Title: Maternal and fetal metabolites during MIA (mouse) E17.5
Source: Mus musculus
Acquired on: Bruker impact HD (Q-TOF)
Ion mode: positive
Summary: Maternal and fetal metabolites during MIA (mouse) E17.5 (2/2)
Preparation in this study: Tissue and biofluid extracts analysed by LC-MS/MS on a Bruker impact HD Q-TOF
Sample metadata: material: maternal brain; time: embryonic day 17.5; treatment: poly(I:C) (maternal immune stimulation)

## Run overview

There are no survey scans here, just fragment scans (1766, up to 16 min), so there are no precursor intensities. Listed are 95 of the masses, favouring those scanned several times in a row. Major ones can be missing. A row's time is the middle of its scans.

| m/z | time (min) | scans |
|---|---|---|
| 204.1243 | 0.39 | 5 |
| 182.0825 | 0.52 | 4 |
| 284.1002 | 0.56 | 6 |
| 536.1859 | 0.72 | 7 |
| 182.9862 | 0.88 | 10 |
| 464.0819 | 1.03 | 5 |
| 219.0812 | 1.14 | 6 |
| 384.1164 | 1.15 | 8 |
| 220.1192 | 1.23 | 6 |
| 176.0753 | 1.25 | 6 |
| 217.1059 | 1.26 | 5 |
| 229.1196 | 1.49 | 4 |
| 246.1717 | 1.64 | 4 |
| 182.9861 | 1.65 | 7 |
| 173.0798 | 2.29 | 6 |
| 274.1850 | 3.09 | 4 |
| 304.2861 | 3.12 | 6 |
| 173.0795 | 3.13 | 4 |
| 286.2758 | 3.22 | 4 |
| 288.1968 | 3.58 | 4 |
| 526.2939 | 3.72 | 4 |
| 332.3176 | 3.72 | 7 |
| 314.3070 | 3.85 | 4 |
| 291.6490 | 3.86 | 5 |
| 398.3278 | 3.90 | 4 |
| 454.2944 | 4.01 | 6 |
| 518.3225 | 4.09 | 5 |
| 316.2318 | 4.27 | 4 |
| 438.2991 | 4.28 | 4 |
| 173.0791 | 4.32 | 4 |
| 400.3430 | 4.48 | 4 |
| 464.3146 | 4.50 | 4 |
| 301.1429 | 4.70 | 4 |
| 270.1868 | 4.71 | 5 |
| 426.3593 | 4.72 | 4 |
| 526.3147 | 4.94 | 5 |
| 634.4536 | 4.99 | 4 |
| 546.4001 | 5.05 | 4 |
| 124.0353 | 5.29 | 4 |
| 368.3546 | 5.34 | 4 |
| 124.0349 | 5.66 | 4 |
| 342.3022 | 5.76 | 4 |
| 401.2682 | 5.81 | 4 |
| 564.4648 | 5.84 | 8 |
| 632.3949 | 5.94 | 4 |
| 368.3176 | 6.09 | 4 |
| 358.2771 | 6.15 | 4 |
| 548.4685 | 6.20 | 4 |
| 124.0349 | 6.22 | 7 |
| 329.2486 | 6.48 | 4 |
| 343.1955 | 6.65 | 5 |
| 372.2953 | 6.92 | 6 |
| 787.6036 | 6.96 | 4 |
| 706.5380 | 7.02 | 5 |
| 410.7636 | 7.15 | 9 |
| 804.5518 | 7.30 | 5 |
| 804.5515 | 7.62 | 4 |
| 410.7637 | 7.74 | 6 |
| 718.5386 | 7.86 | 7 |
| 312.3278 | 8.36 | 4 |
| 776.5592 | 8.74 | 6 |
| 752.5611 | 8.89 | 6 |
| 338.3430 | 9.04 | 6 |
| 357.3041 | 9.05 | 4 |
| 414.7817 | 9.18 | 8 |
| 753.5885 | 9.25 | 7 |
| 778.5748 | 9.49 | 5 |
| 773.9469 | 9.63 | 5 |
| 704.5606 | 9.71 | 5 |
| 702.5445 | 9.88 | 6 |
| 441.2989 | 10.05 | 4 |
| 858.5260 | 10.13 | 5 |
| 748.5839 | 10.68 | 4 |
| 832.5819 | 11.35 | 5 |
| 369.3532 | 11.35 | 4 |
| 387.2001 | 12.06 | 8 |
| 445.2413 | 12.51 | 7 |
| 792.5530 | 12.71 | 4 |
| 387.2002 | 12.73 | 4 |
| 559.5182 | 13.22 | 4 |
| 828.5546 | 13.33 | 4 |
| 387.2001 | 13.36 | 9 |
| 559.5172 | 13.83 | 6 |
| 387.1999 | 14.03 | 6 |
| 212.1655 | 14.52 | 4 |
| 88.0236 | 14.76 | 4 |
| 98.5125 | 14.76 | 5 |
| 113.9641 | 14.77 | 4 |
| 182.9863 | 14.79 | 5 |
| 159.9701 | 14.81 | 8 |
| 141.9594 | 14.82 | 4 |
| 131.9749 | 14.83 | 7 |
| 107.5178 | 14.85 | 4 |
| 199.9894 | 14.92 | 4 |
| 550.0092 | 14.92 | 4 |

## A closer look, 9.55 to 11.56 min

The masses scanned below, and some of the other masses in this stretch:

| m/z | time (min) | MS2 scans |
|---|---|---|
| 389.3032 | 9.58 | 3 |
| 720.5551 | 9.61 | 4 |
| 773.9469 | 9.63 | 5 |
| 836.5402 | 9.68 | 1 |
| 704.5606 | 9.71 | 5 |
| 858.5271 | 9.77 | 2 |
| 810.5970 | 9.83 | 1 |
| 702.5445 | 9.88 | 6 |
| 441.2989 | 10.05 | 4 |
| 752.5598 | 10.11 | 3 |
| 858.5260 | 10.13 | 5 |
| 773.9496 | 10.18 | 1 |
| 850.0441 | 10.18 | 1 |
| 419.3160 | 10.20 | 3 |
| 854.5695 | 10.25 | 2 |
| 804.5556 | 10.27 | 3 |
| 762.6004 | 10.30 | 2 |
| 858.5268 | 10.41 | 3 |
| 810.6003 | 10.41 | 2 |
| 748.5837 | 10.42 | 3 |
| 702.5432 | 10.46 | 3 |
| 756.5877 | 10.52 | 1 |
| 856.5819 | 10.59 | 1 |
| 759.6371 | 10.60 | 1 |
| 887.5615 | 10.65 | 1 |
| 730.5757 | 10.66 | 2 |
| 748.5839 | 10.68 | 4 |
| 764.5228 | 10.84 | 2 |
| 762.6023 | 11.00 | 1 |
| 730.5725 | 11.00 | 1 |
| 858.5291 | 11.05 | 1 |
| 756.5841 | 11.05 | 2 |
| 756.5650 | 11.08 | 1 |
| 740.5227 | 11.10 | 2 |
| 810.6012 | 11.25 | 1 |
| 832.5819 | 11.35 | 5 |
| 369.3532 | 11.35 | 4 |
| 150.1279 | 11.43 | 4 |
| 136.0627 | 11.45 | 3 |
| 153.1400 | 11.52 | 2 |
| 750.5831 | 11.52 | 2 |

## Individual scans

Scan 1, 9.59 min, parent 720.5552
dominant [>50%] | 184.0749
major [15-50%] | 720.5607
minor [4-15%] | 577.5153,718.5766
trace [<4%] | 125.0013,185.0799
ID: phosphatidylcholine; PC 31:0; C39H78NO8P; [M+H]+. Only the total of carbons and double bonds is known.

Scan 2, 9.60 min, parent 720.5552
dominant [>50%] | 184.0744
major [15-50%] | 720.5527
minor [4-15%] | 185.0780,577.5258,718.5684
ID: Level 3: PC 31:0 | C39H78NO8P | [M+H]+. Sum composition; the individual chains are not resolved.
Assigned peaks:
184.0744: C5H15NO4P+
720.5527: C39H79NO8P+ (precursor)

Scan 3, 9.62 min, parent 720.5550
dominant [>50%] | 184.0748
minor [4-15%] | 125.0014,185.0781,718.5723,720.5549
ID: Lipid: PC 31:0 (C39H78NO8P, [M+H]+).
Assigned peaks:
184.0748: C5H15NO4P+
720.5549: C39H79NO8P+ (precursor)

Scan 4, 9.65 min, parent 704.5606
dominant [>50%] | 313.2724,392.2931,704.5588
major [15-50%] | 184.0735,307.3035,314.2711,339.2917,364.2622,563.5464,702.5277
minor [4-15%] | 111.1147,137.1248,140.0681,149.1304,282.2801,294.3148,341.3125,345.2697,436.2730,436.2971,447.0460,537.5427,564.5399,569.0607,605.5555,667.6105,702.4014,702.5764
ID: Ion formula C39H79NO7P+; adduct and structure open. Confidence 0.99. Class: Glycerophospholipids.
Assigned peaks:
184.0735: C5H15NO4P+
282.2801: C18H36NO+
294.3148: C20H40N+
313.2724: C19H37O3+
314.2711: C18H36NO3+
339.2917: C21H39O3+
392.2931: C20H43NO4P+
605.5555: C39H73O4+
704.5588: C39H79NO7P+ (precursor)

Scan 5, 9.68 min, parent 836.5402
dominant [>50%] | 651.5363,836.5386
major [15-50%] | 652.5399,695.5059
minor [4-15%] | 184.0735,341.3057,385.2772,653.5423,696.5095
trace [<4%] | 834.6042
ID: Fragments are those of a phosphatidylserine. Mass fits PS 40:6, C46H78NO10P, as [M+H]+. Sum composition; the individual chains are not resolved.
Assigned peaks:
341.3057: C21H41O3+
836.5386: C46H79NO10P+ (precursor)

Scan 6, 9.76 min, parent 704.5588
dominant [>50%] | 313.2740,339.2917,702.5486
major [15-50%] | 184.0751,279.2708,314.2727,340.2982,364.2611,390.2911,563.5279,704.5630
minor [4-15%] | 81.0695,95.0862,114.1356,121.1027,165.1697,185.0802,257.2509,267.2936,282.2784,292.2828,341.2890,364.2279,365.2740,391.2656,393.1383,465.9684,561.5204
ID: Ion C39H79NO7P+, likely [M+H]+ of C39H78NO7P; structure open. Confidence 0.76. Class: Glycerophospholipids.
Assigned peaks:
81.0695: C6H9+
95.0862: C7H11+
184.0751: C12H10NO+
282.2784: C18H36NO+
313.2740: C19H37O3+
339.2917: C21H39O3+
364.2611: C18H39NO4P+
365.2740: C25H35NO+•
704.5630: C39H79NO7P+ (precursor)

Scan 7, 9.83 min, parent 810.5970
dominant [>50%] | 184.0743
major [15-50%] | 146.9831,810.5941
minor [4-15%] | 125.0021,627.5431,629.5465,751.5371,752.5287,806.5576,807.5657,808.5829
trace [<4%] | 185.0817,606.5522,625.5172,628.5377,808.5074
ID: Probably PC 38:4, C46H84NO8P, as [M+H]+. A better scan would help confirm this. Confidence 0.73.
Assigned peaks:
184.0743: C5H15NO4P+
752.5287: C42H75NO8P+ (loss of C4H10)
810.5941: C46H85NO8P+ (precursor)

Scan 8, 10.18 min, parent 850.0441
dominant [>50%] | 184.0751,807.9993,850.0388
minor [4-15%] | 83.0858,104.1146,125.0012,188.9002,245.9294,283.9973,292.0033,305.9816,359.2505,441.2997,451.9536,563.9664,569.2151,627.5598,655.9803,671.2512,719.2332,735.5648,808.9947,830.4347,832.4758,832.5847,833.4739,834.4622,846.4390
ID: Precursor loses C3H6 to 807.9993. Small ions: 83.0858 C6H11+. No confident formula. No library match.

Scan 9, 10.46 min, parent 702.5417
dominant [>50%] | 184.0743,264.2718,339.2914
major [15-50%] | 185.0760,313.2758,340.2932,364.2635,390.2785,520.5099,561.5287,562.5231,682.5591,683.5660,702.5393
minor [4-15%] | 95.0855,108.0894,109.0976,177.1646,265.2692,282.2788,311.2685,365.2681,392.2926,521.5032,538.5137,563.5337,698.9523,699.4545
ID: Best ion formula, uncertain: C39H77NO7P+. Confidence 0.79.
Assigned peaks:
95.0855: C7H11+
177.1646: C13H21+
184.0743: C5H15NO4P+
282.2788: C18H36NO+
313.2758: C19H37O3+
339.2914: C21H39O3+
390.2785: C20H41NO4P+
392.2926: C20H43NO4P+
520.5099: C34H66NO2+ (loss of C5H11O5P)
561.5287: C37H69O3+ (loss of C2H8NO4P)
562.5231: C36H68NO3+ (loss of C3H9O4P)
702.5393: C39H77NO7P+ (precursor)

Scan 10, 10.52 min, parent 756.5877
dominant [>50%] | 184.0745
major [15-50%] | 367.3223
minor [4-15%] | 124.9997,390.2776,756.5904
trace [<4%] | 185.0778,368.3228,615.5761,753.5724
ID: Best ion formula, uncertain: C43H83NO7P+. Confidence 0.81. Class: Glycerophospholipids.
Assigned peaks:
124.9997: C2H6O4P+
184.0745: C5H15NO4P+
367.3223: C23H43O3+
756.5904: C43H83NO7P+ (precursor)

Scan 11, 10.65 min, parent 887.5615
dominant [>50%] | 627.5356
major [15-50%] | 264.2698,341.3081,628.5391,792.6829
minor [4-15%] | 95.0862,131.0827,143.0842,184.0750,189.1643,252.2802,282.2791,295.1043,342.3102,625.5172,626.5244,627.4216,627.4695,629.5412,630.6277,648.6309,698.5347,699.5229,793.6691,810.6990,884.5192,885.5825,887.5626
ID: Tentatively the lipid PI 38:4 (C47H83O13P, [M+H]+). Confidence 0.58.
Assigned peaks:
95.0862: C7H11+
189.1643: C14H21+
295.1043: C11H19O9+
627.4216: C31H64O10P+
627.5356: C41H71O4+
887.5626: C47H84O13P+ (precursor)

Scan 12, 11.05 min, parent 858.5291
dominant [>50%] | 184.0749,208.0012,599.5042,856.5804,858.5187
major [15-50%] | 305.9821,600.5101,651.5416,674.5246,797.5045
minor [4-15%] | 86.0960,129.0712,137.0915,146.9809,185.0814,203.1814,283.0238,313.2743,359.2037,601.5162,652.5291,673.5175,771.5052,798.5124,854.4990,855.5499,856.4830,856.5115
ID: Ion C48H77NO10P+, likely [M+H]+ of C48H76NO10P; structure open. Confidence 0.74. Class: Glycerophospholipids.
Assigned peaks:
86.0960: C5H12N+
129.0712: C10H9+
185.0814: C9H13O4+
208.0012: C5H7NO6P+
313.2743: C19H37O3+
599.5042: C39H67O4+
798.5124: C46H73NO8P+ (loss of C2H4O2)

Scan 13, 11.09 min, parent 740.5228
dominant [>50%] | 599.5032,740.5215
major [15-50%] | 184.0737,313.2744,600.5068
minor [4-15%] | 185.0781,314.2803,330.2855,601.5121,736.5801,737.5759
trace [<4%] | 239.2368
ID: Ion formula C41H75NO8P+; adduct and structure open. Confidence 1.00. Class: Glycerophospholipids.
Assigned peaks:
184.0737: C5H15NO4P+
313.2744: C19H37O3+
599.5032: C39H67O4+ (loss of C2H8NO4P)
740.5215: C41H75NO8P+ (precursor)

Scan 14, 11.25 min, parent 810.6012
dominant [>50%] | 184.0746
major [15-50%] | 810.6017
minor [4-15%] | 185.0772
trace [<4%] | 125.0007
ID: Lipid: PC 38:4 (C46H84NO8P, [M+H]+).
Assigned peaks:
184.0746: C5H15NO4P+
810.6017: C46H85NO8P+ (precursor)

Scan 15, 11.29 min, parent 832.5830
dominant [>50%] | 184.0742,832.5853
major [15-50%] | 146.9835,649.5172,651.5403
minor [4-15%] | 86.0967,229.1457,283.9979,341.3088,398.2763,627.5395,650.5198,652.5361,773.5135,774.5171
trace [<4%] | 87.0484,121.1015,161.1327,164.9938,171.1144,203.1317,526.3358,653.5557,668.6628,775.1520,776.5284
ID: Ion formula C46H84NNaO8P+; adduct and structure open. Confidence 0.92. Class: Glycerophospholipids. Another ion of the same compound would help confirm this.
Assigned peaks:
86.0967: C5H12N+
146.9835: C4H4O4P+
773.5135: C43H75NaO8P+ (loss of C3H9N)
774.5171: C43H76NaO8P+•
832.5853: C46H84NNaO8P+ (precursor)

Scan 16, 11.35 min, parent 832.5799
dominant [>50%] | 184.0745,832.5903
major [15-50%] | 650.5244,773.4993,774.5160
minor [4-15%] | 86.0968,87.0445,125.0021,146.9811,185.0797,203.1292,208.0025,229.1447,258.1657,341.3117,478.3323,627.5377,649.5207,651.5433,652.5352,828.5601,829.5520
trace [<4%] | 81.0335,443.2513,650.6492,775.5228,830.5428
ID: Best ion formula, uncertain: C46H84NNaO8P+. Another ion of the same compound would help confirm this. Confidence 0.72.
Assigned peaks:
86.0968: C5H12N+
87.0445: C4H7O2+
146.9811: C2H5NaO4P+
203.1292: C10H19O4+
229.1447: C12H21O4+
774.5160: C43H76NaO8P+•
832.5903: C46H84NNaO8P+ (precursor)

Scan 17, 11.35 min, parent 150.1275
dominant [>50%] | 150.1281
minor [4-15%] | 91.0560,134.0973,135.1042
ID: Ion formula C10H16N+; adduct and structure open. Confidence 1.00.
Assigned peaks:
134.0973: C9H12N+ (loss of CH4)
135.1042: C9H13N+•
150.1281: C10H16N+ (precursor)

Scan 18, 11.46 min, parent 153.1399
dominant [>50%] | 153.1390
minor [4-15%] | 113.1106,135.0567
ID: Best ion formula, uncertain: C9H17N2+. A better scan would help confirm this.

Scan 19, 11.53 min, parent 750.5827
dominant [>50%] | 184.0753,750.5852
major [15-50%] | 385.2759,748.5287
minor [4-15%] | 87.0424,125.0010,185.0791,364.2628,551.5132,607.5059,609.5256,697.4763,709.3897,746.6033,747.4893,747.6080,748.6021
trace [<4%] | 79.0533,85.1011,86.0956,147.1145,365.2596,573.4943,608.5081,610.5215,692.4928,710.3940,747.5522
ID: Probably PC O-36:4, C44H82NO7P, as [M+H-H2O]+. Confidence 0.74.
Assigned peaks:
85.1011: C6H13+
86.0956: C5H12N+
125.0010: C2H6O4P+
184.0753: C12H10NO+
385.2759: C25H37O3+
750.5852: C44H81NO6P+ (precursor)

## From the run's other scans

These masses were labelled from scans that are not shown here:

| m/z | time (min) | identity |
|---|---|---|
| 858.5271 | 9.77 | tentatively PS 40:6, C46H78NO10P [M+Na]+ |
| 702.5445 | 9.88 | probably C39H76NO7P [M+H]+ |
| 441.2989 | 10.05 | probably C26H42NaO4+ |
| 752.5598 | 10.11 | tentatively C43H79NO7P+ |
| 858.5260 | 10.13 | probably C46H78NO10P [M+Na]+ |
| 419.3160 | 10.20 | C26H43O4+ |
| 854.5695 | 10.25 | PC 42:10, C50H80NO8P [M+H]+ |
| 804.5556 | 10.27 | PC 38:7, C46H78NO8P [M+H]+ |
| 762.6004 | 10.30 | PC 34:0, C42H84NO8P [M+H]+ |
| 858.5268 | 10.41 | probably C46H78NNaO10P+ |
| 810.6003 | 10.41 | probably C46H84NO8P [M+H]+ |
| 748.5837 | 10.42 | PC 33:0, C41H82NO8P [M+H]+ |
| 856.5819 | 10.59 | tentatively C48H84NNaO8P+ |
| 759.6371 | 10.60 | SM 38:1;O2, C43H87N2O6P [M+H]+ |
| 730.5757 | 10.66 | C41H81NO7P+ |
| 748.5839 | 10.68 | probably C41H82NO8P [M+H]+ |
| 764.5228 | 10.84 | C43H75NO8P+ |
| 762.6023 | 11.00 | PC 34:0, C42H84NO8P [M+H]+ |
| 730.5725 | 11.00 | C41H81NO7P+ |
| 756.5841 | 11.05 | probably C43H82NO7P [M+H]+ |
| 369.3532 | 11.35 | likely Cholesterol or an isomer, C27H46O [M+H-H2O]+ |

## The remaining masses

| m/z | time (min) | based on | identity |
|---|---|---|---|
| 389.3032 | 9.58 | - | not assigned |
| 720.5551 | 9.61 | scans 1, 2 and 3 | PC 31:0, C39H78NO8P [M+H]+ |
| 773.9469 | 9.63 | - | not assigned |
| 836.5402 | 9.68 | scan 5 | PS 40:6, C46H78NO10P [M+H]+ |
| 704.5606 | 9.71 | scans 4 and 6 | probably C39H78NO7P [M+H]+ |
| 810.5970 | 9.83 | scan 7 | likely PC 38:4, C46H84NO8P [M+H]+ |
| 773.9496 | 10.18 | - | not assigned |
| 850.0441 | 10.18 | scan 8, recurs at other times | not assigned (perhaps background, or a peak's tail) |
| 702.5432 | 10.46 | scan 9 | tentatively C39H77NO7P+ |
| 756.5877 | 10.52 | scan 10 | tentatively C43H83NO7P+ |
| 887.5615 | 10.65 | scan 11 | tentatively PI 38:4, C47H83O13P [M+H]+ |
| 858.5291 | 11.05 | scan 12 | probably C48H76NO10P [M+H]+ |
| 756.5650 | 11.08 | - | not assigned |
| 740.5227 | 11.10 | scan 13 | C41H75NO8P+ |
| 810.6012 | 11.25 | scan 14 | PC 38:4, C46H84NO8P [M+H]+ |
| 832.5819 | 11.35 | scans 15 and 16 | probably C46H84NNaO8P+ |
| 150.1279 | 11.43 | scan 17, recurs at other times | C10H16N+ (perhaps background, or a peak's tail) |
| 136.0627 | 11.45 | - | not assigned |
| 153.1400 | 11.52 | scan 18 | tentatively C9H17N2+ |
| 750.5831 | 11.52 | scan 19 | likely PC O-36:4, C44H82NO7P [M+H-H2O]+ |